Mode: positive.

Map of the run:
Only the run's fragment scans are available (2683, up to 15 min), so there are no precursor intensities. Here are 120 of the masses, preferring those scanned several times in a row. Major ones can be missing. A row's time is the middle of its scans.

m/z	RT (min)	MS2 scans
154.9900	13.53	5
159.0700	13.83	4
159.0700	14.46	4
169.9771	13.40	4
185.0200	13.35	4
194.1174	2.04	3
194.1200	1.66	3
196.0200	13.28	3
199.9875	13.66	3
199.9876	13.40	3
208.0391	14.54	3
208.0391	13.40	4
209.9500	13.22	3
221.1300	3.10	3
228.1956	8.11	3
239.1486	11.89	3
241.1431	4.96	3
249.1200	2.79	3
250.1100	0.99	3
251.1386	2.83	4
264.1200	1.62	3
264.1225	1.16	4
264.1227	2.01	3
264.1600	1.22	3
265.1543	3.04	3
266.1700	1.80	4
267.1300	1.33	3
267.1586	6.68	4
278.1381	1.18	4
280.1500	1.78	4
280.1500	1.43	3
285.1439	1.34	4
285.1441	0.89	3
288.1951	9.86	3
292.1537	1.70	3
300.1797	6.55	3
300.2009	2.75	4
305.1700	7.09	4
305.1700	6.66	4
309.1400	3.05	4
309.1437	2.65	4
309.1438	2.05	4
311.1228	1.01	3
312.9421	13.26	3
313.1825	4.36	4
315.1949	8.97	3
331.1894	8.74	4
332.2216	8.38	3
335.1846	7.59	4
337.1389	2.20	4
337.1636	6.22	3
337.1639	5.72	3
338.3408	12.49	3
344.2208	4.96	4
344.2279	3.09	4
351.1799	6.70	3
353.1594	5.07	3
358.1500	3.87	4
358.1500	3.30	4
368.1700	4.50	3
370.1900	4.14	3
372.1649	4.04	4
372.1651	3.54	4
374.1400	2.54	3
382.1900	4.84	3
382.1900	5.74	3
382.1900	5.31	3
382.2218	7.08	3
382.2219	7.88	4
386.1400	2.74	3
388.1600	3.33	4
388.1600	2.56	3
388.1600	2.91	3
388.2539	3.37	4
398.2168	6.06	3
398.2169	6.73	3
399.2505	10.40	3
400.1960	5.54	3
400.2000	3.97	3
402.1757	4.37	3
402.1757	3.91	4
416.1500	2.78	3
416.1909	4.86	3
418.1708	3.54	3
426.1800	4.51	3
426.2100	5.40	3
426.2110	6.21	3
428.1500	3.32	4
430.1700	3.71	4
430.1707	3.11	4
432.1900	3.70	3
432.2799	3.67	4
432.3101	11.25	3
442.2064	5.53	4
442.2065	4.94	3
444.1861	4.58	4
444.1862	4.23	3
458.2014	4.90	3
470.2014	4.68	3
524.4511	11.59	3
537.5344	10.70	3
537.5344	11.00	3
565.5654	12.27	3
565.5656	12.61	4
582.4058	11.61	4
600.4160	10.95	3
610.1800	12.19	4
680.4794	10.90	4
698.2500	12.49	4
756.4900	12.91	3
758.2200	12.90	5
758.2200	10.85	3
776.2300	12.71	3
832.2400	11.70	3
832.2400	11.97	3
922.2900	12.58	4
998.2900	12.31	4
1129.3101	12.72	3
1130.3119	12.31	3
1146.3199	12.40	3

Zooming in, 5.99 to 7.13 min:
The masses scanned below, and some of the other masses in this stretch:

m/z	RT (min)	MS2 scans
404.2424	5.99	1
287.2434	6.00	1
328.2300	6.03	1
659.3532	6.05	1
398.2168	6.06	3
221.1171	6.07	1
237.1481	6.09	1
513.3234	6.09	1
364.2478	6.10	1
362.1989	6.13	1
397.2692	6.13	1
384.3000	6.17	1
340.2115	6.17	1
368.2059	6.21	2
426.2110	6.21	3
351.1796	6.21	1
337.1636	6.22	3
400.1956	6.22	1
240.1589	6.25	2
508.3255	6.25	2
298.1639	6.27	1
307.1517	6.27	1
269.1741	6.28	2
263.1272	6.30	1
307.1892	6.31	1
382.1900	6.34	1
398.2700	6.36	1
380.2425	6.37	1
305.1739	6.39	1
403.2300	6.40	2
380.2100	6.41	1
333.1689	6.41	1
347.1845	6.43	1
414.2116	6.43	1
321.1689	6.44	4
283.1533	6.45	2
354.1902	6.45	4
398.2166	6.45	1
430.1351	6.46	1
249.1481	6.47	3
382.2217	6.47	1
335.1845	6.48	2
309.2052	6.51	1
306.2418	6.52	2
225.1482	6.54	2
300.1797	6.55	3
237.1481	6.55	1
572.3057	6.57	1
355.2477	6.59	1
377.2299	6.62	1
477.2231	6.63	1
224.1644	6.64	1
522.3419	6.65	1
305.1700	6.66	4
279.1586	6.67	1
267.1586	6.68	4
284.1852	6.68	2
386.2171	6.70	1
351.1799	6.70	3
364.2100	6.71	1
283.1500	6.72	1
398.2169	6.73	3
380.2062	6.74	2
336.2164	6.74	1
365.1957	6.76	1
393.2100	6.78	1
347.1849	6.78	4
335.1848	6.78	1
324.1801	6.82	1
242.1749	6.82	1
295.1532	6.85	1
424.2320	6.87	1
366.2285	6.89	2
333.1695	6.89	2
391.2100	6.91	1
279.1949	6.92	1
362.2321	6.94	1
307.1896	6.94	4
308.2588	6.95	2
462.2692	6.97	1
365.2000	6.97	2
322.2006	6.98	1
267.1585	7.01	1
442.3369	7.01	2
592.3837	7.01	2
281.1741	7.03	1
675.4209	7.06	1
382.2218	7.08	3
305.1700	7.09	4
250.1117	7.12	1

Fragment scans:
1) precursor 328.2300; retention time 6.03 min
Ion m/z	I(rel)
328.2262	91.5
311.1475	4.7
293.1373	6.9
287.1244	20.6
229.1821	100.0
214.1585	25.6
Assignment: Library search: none. Ranked ion formulas (unconfirmed): C18H34NO2S+, score 0.09.

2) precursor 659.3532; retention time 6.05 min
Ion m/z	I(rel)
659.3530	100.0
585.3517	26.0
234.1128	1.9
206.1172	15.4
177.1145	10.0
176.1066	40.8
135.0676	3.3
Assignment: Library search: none. Ranked ion formulas (unconfirmed): C35H51N2O10+, score 0.21. Precursor loses C2H2O3 to 585.3517.

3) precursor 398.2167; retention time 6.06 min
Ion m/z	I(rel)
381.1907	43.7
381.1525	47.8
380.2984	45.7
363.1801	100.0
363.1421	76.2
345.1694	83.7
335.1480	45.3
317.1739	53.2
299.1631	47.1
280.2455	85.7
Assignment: Ion formula C20H32NO7+; adduct and structure open. A better scan would help confirm this.
Peaks:
  381.1907 = C20H29O7+ (NH3 lost)
  363.1801 = C20H27O6+ (H2O + NH3 lost)
  345.1694 = C20H25O5+ (2 H2O + NH3 lost)
  335.1480 = C18H23O6+
  317.1739 = C19H25O4+
  299.1631 = C19H23O3+

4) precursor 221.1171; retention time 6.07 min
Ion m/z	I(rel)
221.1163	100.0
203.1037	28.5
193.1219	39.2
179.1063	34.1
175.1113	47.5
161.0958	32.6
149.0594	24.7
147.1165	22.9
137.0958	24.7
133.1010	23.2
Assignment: Ion formula C13H17O3+; adduct and structure open.
Peaks:
  221.1163 = C13H17O3+ (precursor)
  193.1219 = C12H17O2+ (CO lost)
  179.1063 = C11H15O2+ (C2H2O lost)
  175.1113 = C12H15O+ (CH2O2 lost)
  161.0958 = C11H13O+ (C2H4O2 lost)
  149.0594 = C9H9O2+ (C4H8O lost)
  147.1165 = C11H15+ (C2H2O3 lost)
  137.0958 = C9H13O+ (C4H4O2 lost)

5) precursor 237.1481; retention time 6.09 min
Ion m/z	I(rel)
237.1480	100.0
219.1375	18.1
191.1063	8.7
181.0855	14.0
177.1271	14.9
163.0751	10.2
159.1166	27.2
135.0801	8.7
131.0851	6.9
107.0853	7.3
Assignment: Level 3: related to the [M+H]+ ion of parthenolide, C=C1C(=O)OC2C1CCC(C)=CCCC1(C)OC21, with -C (-12.0000 Da). (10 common, 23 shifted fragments) Likely C14H20O3, observed as [M+H]+. The formula is firmer than the structure.
Peaks:
  237.1480 = C14H21O3+ (precursor)
  219.1375 = C14H19O2+ (H2O lost)
  191.1063 = C12H15O2+ (C2H6O lost)
  177.1271 = C12H17O+ (C2H4O2 lost)
  163.0751 = C10H11O2+ (C4H10O lost)
  159.1166 = C12H15+ (C2H6O3 lost)
  135.0801 = C9H11O+
  131.0851 = C10H11+
  107.0853 = C8H11+

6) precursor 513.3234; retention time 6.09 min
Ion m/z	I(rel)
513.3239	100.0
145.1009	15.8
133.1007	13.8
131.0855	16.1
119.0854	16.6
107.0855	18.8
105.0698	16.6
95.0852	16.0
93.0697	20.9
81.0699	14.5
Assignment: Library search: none. Ranked ion formulas (unconfirmed): C28H49O6S+, score 0.85. The first would be C28H48O6S as [M+H]+. Under C28H49O6S+: assigned ions: 131.0855 C10H11+, 119.0854 C9H11+, 107.0855 C8H11+, 105.0698 C8H9+, 95.0852 C7H11+, 93.0697 C7H9+, 81.0699 C6H9+.

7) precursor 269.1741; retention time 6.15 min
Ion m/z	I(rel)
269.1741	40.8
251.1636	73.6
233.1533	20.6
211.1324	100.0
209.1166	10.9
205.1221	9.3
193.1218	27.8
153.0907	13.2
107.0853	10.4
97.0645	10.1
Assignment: Ion formula C15H25O4+; adduct and structure open.
Peaks:
  269.1741 = C15H25O4+ (precursor)
  251.1636 = C15H23O3+ (H2O lost)
  233.1533 = C15H21O2+ (2 H2O lost)
  211.1324 = C12H19O3+ (C3H6O lost)
  209.1166 = C12H17O3+ (C3H8O lost)
  205.1221 = C13H17O2+
  193.1218 = C12H17O2+ (C3H8O2 lost)
  153.0907 = C9H13O2+
  107.0853 = C8H11+
  97.0645 = C6H9O+

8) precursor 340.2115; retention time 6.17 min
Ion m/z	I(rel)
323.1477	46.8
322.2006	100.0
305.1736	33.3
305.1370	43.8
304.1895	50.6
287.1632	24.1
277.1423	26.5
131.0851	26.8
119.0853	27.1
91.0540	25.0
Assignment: Ion formula C18H30NO5+; adduct and structure open.
Peaks:
  322.2006 = C18H28NO4+ (H2O lost)
  305.1736 = C18H25O4+ (H2O + NH3 lost)
  304.1895 = C18H26NO3+ (2 H2O lost)
  287.1632 = C18H23O3+ (2 H2O + NH3 lost)
  277.1423 = C16H21O4+
  131.0851 = C10H11+
  119.0853 = C9H11+
  91.0540 = C7H7+

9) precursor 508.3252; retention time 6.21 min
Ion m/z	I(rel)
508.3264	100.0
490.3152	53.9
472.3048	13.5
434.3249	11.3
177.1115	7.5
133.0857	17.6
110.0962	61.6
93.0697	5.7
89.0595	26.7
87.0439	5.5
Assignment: Ion formula C28H46NO7+; adduct and structure open.
Peaks:
  508.3264 = C28H46NO7+ (precursor)
  490.3152 = C28H44NO6+ (H2O lost)
  472.3048 = C28H42NO5+ (2 H2O lost)
  434.3249 = C26H44NO4+ (C2H2O3 lost)
  110.0962 = C7H12N+
  93.0697 = C7H9+
  87.0439 = C4H7O2+

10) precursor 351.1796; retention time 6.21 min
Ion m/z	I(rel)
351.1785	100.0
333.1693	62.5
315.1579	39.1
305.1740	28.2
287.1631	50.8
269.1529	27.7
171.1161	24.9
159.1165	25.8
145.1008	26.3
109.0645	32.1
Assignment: Ion formula C19H27O6+; adduct and structure open.
Peaks:
  351.1785 = C19H27O6+ (precursor)
  333.1693 = C19H25O5+ (H2O lost)
  315.1579 = C19H23O4+ (2 H2O lost)
  305.1740 = C18H25O4+ (CH2O2 lost)
  287.1631 = C18H23O3+ (CH2O2 + H2O lost)
  269.1529 = C18H21O2+
  171.1161 = C13H15+
  159.1165 = C12H15+
  109.0645 = C7H9O+

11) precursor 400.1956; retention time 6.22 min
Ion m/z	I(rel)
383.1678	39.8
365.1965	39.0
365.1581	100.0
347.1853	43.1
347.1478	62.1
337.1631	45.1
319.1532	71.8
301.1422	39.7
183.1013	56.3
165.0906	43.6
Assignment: Likely formula C19H26O8 ([M+NH4]+, ion C19H30NO8+).
Peaks:
  383.1678 = C19H27O8+ (NH3 lost)
  365.1581 = C19H25O7+ (H2O + NH3 lost)
  347.1478 = C19H23O6+ (2 H2O + NH3 lost)
  337.1631 = C18H25O6+ (CH5NO2 lost)
  319.1532 = C18H23O5+
  301.1422 = C18H21O4+
  183.1013 = C10H15O3+
  165.0906 = C10H13O2+

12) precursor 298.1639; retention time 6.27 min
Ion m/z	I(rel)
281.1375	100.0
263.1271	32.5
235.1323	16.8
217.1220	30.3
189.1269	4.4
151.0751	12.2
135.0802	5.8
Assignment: Likely formula C15H20O5 ([M+NH4]+, ion C15H24NO5+).
Peaks:
  281.1375 = C15H21O5+ (NH3 lost)
  263.1271 = C15H19O4+ (H2O + NH3 lost)
  235.1323 = C14H19O3+ (CH5NO2 lost)
  217.1220 = C14H17O2+
  189.1269 = C13H17O+
  151.0751 = C9H11O2+
  135.0802 = C9H11O+

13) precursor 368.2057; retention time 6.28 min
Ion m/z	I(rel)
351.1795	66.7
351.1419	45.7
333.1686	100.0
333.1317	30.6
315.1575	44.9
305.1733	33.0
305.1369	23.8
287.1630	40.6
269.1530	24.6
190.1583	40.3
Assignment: Ion formula C19H30NO6+; adduct and structure open.
Peaks:
  351.1795 = C19H27O6+ (NH3 lost)
  333.1686 = C19H25O5+ (H2O + NH3 lost)
  315.1575 = C19H23O4+ (2 H2O + NH3 lost)
  305.1733 = C18H25O4+ (CH5NO2 lost)
  305.1369 = C17H21O5+
  287.1630 = C18H23O3+
  269.1530 = C18H21O2+
  190.1583 = C13H20N+

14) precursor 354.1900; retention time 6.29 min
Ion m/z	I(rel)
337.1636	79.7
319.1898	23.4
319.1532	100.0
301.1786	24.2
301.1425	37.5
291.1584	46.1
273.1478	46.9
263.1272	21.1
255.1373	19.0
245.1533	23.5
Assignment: Likely formula C18H24O6 ([M+NH4]+, ion C18H28NO6+).
Peaks:
  337.1636 = C18H25O6+ (NH3 lost)
  319.1532 = C18H23O5+ (H2O + NH3 lost)
  301.1425 = C18H21O4+ (2 H2O + NH3 lost)
  291.1584 = C17H23O4+ (CH5NO2 lost)
  273.1478 = C17H21O3+
  263.1272 = C15H19O4+ (C3H9NO2 lost)
  255.1373 = C17H19O2+
  245.1533 = C16H21O2+

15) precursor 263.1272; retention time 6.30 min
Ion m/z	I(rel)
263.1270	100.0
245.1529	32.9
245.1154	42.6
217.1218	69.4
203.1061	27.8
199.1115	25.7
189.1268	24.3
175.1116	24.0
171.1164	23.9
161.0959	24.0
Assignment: Ion formula C15H19O4+; adduct and structure open.
Peaks:
  263.1270 = C15H19O4+ (precursor)
  217.1218 = C14H17O2+ (CH2O2 lost)
  203.1061 = C13H15O2+ (C2H4O2 lost)
  199.1115 = C14H15O+ (CH2O2 + H2O lost)
  189.1268 = C13H17O+ (C2H2O3 lost)
  175.1116 = C12H15O+ (C3H4O3 lost)
  171.1164 = C13H15+ (C2H4O4 lost)
  161.0959 = C11H13O+

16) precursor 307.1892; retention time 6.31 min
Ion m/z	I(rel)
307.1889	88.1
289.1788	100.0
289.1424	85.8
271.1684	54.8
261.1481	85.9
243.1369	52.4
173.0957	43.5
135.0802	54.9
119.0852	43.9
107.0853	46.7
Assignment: Ion formula C18H27O4+; adduct and structure open.
Peaks:
  307.1889 = C18H27O4+ (precursor)
  289.1788 = C18H25O3+ (H2O lost)
  271.1684 = C18H23O2+ (2 H2O lost)
  261.1481 = C16H21O3+ (C2H6O lost)
  243.1369 = C16H19O2+
  173.0957 = C12H13O+
  135.0802 = C9H11O+
  119.0852 = C9H11+
  107.0853 = C8H11+

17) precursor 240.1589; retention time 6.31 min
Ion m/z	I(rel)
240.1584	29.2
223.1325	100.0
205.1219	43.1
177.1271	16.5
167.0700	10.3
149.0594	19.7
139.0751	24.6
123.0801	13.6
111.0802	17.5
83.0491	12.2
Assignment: Ion formula C13H22NO3+; adduct and structure open.
Peaks:
  240.1584 = C13H22NO3+ (precursor)
  223.1325 = C13H19O3+ (NH3 lost)
  205.1219 = C13H17O2+ (H2O + NH3 lost)
  177.1271 = C12H17O+ (CH5NO2 lost)
  167.0700 = C9H11O3+ (C4H11N lost)
  139.0751 = C8H11O2+
  123.0801 = C8H11O+
  111.0802 = C7H11O+
  83.0491 = C5H7O+

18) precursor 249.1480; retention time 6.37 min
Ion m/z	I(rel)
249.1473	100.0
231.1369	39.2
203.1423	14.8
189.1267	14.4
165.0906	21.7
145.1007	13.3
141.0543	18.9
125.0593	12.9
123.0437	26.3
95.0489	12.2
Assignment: Likely formula C15H20O3 ([M+H]+, ion C15H21O3+).
Peaks:
  249.1473 = C15H21O3+ (precursor)
  231.1369 = C15H19O2+ (H2O lost)
  203.1423 = C14H19O+ (CH2O2 lost)
  189.1267 = C13H17O+ (C2H4O2 lost)
  165.0906 = C10H13O2+ (C5H8O lost)
  141.0543 = C7H9O3+
  125.0593 = C7H9O2+
  123.0437 = C7H7O2+
  95.0489 = C6H7O+

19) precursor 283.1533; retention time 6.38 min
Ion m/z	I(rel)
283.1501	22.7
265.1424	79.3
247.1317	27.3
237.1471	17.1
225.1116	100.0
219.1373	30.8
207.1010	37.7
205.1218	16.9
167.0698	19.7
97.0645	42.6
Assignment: Likely formula C15H22O5 ([M+H]+, ion C15H23O5+).
Peaks:
  283.1501 = C15H23O5+ (precursor)
  265.1424 = C15H21O4+ (H2O lost)
  247.1317 = C15H19O3+ (2 H2O lost)
  237.1471 = C14H21O3+ (CH2O2 lost)
  225.1116 = C12H17O4+ (C3H6O lost)
  219.1373 = C14H19O2+ (CH2O2 + H2O lost)
  207.1010 = C12H15O3+ (C3H8O2 lost)
  205.1218 = C13H17O2+ (C2H6O3 lost)
  167.0698 = C9H11O3+
  97.0645 = C6H9O+

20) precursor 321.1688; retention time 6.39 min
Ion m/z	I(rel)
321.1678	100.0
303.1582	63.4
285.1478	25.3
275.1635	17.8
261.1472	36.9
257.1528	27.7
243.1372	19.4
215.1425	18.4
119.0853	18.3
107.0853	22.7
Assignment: Ion formula C18H25O5+; adduct and structure open.
Peaks:
  321.1678 = C18H25O5+ (precursor)
  303.1582 = C18H23O4+ (H2O lost)
  285.1478 = C18H21O3+ (2 H2O lost)
  275.1635 = C17H23O3+ (CH2O2 lost)
  261.1472 = C16H21O3+ (C2H4O2 lost)
  257.1528 = C17H21O2+ (CH2O2 + H2O lost)
  243.1372 = C16H19O2+ (C2H6O3 lost)
  215.1425 = C15H19O+
  119.0853 = C9H11+
  107.0853 = C8H11+

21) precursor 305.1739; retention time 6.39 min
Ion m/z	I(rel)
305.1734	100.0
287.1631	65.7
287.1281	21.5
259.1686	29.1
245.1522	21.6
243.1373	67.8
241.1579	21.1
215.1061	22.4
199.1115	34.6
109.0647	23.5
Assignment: Ion formula C18H25O4+; adduct and structure open.
Peaks:
  305.1734 = C18H25O4+ (precursor)
  287.1631 = C18H23O3+ (H2O lost)
  259.1686 = C17H23O2+ (CH2O2 lost)
  245.1522 = C16H21O2+ (C2H4O2 lost)
  243.1373 = C16H19O2+ (C2H6O2 lost)
  241.1579 = C17H21O+ (CH2O2 + H2O lost)
  215.1061 = C14H15O2+ (C4H10O2 lost)
  199.1115 = C14H15O+
  109.0647 = C7H9O+

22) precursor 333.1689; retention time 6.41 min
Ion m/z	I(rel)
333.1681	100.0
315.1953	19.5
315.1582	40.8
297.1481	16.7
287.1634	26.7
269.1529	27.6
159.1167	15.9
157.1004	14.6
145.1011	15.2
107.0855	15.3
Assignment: Ion formula C19H25O5+; adduct and structure open.
Peaks:
  333.1681 = C19H25O5+ (precursor)
  315.1582 = C19H23O4+ (H2O lost)
  297.1481 = C19H21O3+ (2 H2O lost)
  287.1634 = C18H23O3+ (CH2O2 lost)
  269.1529 = C18H21O2+ (CH2O2 + H2O lost)
  159.1167 = C12H15+
  157.1004 = C12H13+
  107.0855 = C8H11+

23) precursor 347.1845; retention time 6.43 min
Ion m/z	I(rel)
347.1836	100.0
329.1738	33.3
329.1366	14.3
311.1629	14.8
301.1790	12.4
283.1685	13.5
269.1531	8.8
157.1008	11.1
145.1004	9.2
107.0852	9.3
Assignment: Ion formula C20H27O5+; adduct and structure open.
Peaks:
  347.1836 = C20H27O5+ (precursor)
  329.1738 = C20H25O4+ (H2O lost)
  311.1629 = C20H23O3+ (2 H2O lost)
  301.1790 = C19H25O3+ (CH2O2 lost)
  283.1685 = C19H23O2+ (CH2O2 + H2O lost)
  269.1531 = C18H21O2+ (C2H6O3 lost)
  157.1008 = C12H13+
  107.0852 = C8H11+

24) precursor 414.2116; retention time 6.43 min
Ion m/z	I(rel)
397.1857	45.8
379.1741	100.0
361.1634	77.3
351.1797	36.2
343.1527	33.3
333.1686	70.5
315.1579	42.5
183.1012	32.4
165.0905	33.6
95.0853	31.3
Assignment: Likely formula C20H28O8 ([M+NH4]+, ion C20H32NO8+).
Peaks:
  397.1857 = C20H29O8+ (NH3 lost)
  379.1741 = C20H27O7+ (H2O + NH3 lost)
  361.1634 = C20H25O6+ (2 H2O + NH3 lost)
  351.1797 = C19H27O6+ (CH5NO2 lost)
  343.1527 = C20H23O5+
  333.1686 = C19H25O5+
  315.1579 = C19H23O4+
  183.1012 = C10H15O3+
  165.0905 = C10H13O2+
  95.0853 = C7H11+

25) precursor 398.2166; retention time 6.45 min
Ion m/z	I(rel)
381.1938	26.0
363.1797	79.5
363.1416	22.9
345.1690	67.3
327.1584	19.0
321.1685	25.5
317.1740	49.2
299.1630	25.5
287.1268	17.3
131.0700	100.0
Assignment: Likely formula C20H28O7 ([M+NH4]+, ion C20H32NO7+).
Peaks:
  363.1797 = C20H27O6+ (H2O + NH3 lost)
  345.1690 = C20H25O5+ (2 H2O + NH3 lost)
  327.1584 = C20H23O4+
  321.1685 = C18H25O5+ (C2H7NO2 lost)
  317.1740 = C19H25O4+
  299.1630 = C19H23O3+
  287.1268 = C17H19O4+
  131.0700 = C6H11O3+

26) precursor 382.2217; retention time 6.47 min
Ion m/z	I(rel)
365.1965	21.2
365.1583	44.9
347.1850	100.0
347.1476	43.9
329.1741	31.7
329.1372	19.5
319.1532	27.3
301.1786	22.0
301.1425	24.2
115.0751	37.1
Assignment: Likely formula C20H28O6 ([M+NH4]+, ion C20H32NO6+).
Peaks:
  365.1965 = C20H29O6+ (NH3 lost)
  347.1850 = C20H27O5+ (H2O + NH3 lost)
  329.1741 = C20H25O4+ (2 H2O + NH3 lost)
  319.1532 = C18H23O5+
  301.1786 = C19H25O3+
  301.1425 = C18H21O4+
  115.0751 = C6H11O2+

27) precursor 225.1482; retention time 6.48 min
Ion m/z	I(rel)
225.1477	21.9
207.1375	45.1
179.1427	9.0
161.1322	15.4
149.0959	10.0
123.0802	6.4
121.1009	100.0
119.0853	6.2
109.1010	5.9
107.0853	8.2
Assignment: Likely formula C13H20O3 ([M+H]+, ion C13H21O3+).
Peaks:
  225.1477 = C13H21O3+ (precursor)
  207.1375 = C13H19O2+ (H2O lost)
  179.1427 = C12H19O+ (CH2O2 lost)
  161.1322 = C12H17+ (CH2O2 + H2O lost)
  149.0959 = C10H13O+ (C3H8O2 lost)
  123.0802 = C8H11O+
  119.0853 = C9H11+
  109.1010 = C8H13+
  107.0853 = C8H11+

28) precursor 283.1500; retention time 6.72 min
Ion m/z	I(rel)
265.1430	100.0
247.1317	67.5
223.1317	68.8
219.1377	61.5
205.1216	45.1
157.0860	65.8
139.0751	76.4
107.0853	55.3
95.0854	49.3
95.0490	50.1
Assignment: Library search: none. Formula: undetermined. Low-mass fragments fit 157.0860 C8H13O3+, 107.0853 C8H11+, 95.0854 C7H11+.

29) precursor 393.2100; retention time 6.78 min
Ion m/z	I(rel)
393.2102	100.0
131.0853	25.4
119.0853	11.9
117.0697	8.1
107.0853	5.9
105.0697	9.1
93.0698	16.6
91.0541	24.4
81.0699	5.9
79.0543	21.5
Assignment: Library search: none. Ranked ion formulas (unconfirmed): C18H33O9+, score 0.47. Low-mass fragments fit 131.0853 C10H11+, 119.0853 C9H11+, 117.0697 C9H9+, 107.0853 C8H11+, 105.0697 C8H9+, 93.0698 C7H9+, 91.0541 C7H7+, 81.0699 C6H9+, 79.0543 C6H7+. Often a marker: 91.0541 (benzyl or tropylium); isomers are possible.

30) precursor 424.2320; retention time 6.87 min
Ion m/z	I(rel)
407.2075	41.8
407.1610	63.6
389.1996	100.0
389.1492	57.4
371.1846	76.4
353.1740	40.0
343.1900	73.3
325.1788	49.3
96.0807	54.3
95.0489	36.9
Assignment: Ion formula C22H34NO7+; adduct and structure open.
Peaks:
  371.1846 = C22H27O5+ (2 H2O + NH3 lost)
  353.1740 = C22H25O4+
  343.1900 = C21H27O4+
  325.1788 = C21H25O3+
  95.0489 = C6H7O+

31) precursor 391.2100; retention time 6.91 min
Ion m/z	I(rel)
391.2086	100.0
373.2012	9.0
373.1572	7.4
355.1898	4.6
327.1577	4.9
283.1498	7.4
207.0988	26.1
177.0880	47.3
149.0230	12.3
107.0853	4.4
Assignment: Tentative composition C22H31O6+. A better scan would help confirm this.

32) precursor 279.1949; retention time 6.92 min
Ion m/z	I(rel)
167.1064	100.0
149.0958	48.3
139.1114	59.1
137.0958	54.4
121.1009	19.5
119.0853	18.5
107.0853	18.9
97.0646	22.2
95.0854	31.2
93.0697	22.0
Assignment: Ion formula C17H27O3+; adduct and structure open.
Peaks:
  167.1064 = C10H15O2+
  149.0958 = C10H13O+
  139.1114 = C9H15O+
  137.0958 = C9H13O+
  119.0853 = C9H11+
  107.0853 = C8H11+
  97.0646 = C6H9O+
  95.0854 = C7H11+
  93.0697 = C7H9+

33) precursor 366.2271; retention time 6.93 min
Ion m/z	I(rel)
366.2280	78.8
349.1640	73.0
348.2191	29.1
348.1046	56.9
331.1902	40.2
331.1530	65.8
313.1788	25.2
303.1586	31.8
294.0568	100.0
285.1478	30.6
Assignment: Tentative composition C20H32NO5+.

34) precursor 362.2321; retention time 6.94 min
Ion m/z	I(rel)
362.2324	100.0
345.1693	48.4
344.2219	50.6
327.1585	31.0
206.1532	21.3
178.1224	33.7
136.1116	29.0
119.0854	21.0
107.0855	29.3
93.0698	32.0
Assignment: Ion formula C21H32NO4+; adduct and structure open.
Peaks:
  362.2324 = C21H32NO4+ (precursor)
  344.2219 = C21H30NO3+ (H2O lost)
  206.1532 = C13H20NO+
  178.1224 = C11H16NO+
  136.1116 = C9H14N+
  119.0854 = C9H11+
  107.0855 = C8H11+
  93.0698 = C7H9+

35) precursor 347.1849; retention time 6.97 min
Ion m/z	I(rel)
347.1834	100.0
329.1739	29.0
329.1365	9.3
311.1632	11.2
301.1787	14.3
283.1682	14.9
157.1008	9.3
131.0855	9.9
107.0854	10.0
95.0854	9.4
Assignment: Ion formula C20H27O5+; adduct and structure open.
Peaks:
  347.1834 = C20H27O5+ (precursor)
  329.1739 = C20H25O4+ (H2O lost)
  311.1632 = C20H23O3+ (2 H2O lost)
  301.1787 = C19H25O3+ (CH2O2 lost)
  283.1682 = C19H23O2+ (CH2O2 + H2O lost)
  157.1008 = C12H13+
  131.0855 = C10H11+
  107.0854 = C8H11+
  95.0854 = C7H11+

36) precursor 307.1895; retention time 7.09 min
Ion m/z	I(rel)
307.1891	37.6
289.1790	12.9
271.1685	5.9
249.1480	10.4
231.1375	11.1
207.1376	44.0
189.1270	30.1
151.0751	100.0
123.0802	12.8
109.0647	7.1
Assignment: Ion formula C18H27O4+; adduct and structure open.
Peaks:
  307.1891 = C18H27O4+ (precursor)
  289.1790 = C18H25O3+ (H2O lost)
  271.1685 = C18H23O2+ (2 H2O lost)
  249.1480 = C15H21O3+ (C3H6O lost)
  231.1375 = C15H19O2+ (C3H8O2 lost)
  207.1376 = C13H19O2+
  189.1270 = C13H17O+
  151.0751 = C9H11O2+
  123.0802 = C8H11O+
  109.0647 = C7H9O+

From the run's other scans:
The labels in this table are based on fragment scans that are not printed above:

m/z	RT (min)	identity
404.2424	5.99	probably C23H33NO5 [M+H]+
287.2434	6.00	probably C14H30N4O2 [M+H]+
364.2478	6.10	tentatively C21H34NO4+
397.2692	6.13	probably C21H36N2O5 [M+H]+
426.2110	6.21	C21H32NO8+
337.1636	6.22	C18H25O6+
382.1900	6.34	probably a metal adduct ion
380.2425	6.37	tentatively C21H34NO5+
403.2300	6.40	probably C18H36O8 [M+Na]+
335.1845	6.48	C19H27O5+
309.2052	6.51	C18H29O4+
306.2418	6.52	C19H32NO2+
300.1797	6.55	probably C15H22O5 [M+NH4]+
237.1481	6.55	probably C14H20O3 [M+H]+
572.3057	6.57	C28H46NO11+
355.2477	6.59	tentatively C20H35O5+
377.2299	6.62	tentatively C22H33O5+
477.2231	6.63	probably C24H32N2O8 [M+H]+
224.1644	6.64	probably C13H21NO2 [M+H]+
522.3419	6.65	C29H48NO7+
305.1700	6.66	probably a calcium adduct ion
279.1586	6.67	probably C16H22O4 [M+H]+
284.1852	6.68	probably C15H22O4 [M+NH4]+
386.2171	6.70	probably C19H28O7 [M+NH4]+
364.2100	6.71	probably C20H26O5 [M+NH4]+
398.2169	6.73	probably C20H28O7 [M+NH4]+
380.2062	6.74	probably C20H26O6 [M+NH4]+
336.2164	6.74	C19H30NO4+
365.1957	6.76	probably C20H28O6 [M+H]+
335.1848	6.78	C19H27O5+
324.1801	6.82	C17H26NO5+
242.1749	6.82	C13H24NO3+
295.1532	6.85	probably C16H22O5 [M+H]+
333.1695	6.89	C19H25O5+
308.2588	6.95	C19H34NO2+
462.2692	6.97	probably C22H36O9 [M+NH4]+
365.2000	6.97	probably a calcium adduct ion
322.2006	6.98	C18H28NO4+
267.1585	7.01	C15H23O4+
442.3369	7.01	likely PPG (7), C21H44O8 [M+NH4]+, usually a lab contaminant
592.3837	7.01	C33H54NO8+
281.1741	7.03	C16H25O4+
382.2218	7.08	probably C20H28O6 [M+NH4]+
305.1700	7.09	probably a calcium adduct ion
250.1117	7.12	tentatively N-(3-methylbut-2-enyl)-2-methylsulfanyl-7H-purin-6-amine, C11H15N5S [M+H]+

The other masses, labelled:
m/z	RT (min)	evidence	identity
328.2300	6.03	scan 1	unknown
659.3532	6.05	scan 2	unknown
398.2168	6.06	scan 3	probably C20H32NO7+
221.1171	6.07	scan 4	C13H17O3+
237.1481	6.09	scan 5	probably C14H20O3 [M+H]+
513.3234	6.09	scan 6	unknown
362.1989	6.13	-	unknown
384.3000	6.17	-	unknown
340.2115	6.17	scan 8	C18H30NO5+
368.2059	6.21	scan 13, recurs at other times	C19H30NO6+ (perhaps background, or a peak's tail)
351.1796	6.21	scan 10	C19H27O6+
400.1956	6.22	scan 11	probably C19H26O8 [M+NH4]+
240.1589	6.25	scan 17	C13H22NO3+
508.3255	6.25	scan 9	C28H46NO7+
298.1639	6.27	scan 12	probably C15H20O5 [M+NH4]+
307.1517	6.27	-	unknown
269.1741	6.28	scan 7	C15H25O4+
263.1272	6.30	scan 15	C15H19O4+
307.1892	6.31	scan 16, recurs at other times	C18H27O4+ (perhaps background, or a peak's tail)
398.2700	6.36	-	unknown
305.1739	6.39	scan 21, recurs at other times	C18H25O4+ (perhaps background, or a peak's tail)
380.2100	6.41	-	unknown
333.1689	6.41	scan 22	C19H25O5+
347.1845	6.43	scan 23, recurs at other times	C20H27O5+ (perhaps background, or a peak's tail)
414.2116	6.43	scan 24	probably C20H28O8 [M+NH4]+
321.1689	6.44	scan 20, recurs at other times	C18H25O5+ (perhaps background, or a peak's tail)
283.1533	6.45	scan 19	probably C15H22O5 [M+H]+
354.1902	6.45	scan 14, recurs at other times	probably C18H24O6 [M+NH4]+ (perhaps background, or a peak's tail)
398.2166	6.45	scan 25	probably C20H28O7 [M+NH4]+
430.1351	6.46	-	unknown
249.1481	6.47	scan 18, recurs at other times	probably C15H20O3 [M+H]+ (perhaps background, or a peak's tail)
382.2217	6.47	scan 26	probably C20H28O6 [M+NH4]+
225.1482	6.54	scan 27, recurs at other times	probably C13H20O3 [M+H]+ (perhaps background, or a peak's tail)
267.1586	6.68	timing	probably [M+H]+ of the molecule that gives 284.1852 (C15H22O4)
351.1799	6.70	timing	probably [M+H-H2O]+ of the molecule that gives 386.2171 (C19H28O7)
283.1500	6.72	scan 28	unknown
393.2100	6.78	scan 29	unknown
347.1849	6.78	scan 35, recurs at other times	C20H27O5+ (perhaps background, or a peak's tail)
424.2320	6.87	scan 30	C22H34NO7+
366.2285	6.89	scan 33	tentatively C20H32NO5+
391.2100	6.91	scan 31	tentatively C22H31O6+
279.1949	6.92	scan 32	C17H27O3+
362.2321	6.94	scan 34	C21H32NO4+
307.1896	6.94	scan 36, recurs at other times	C18H27O4+ (perhaps background, or a peak's tail)
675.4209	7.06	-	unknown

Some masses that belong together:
- At 6.68 min, 2 masses probably come from one molecule, C15H22O4: 284.1852 [M+NH4]+ and 267.1586 [M+H]+.
- At 6.70 min, 2 masses probably come from one molecule, C19H28O7: 386.2171 [M+NH4]+ and 351.1799 [M+H-H2O]+.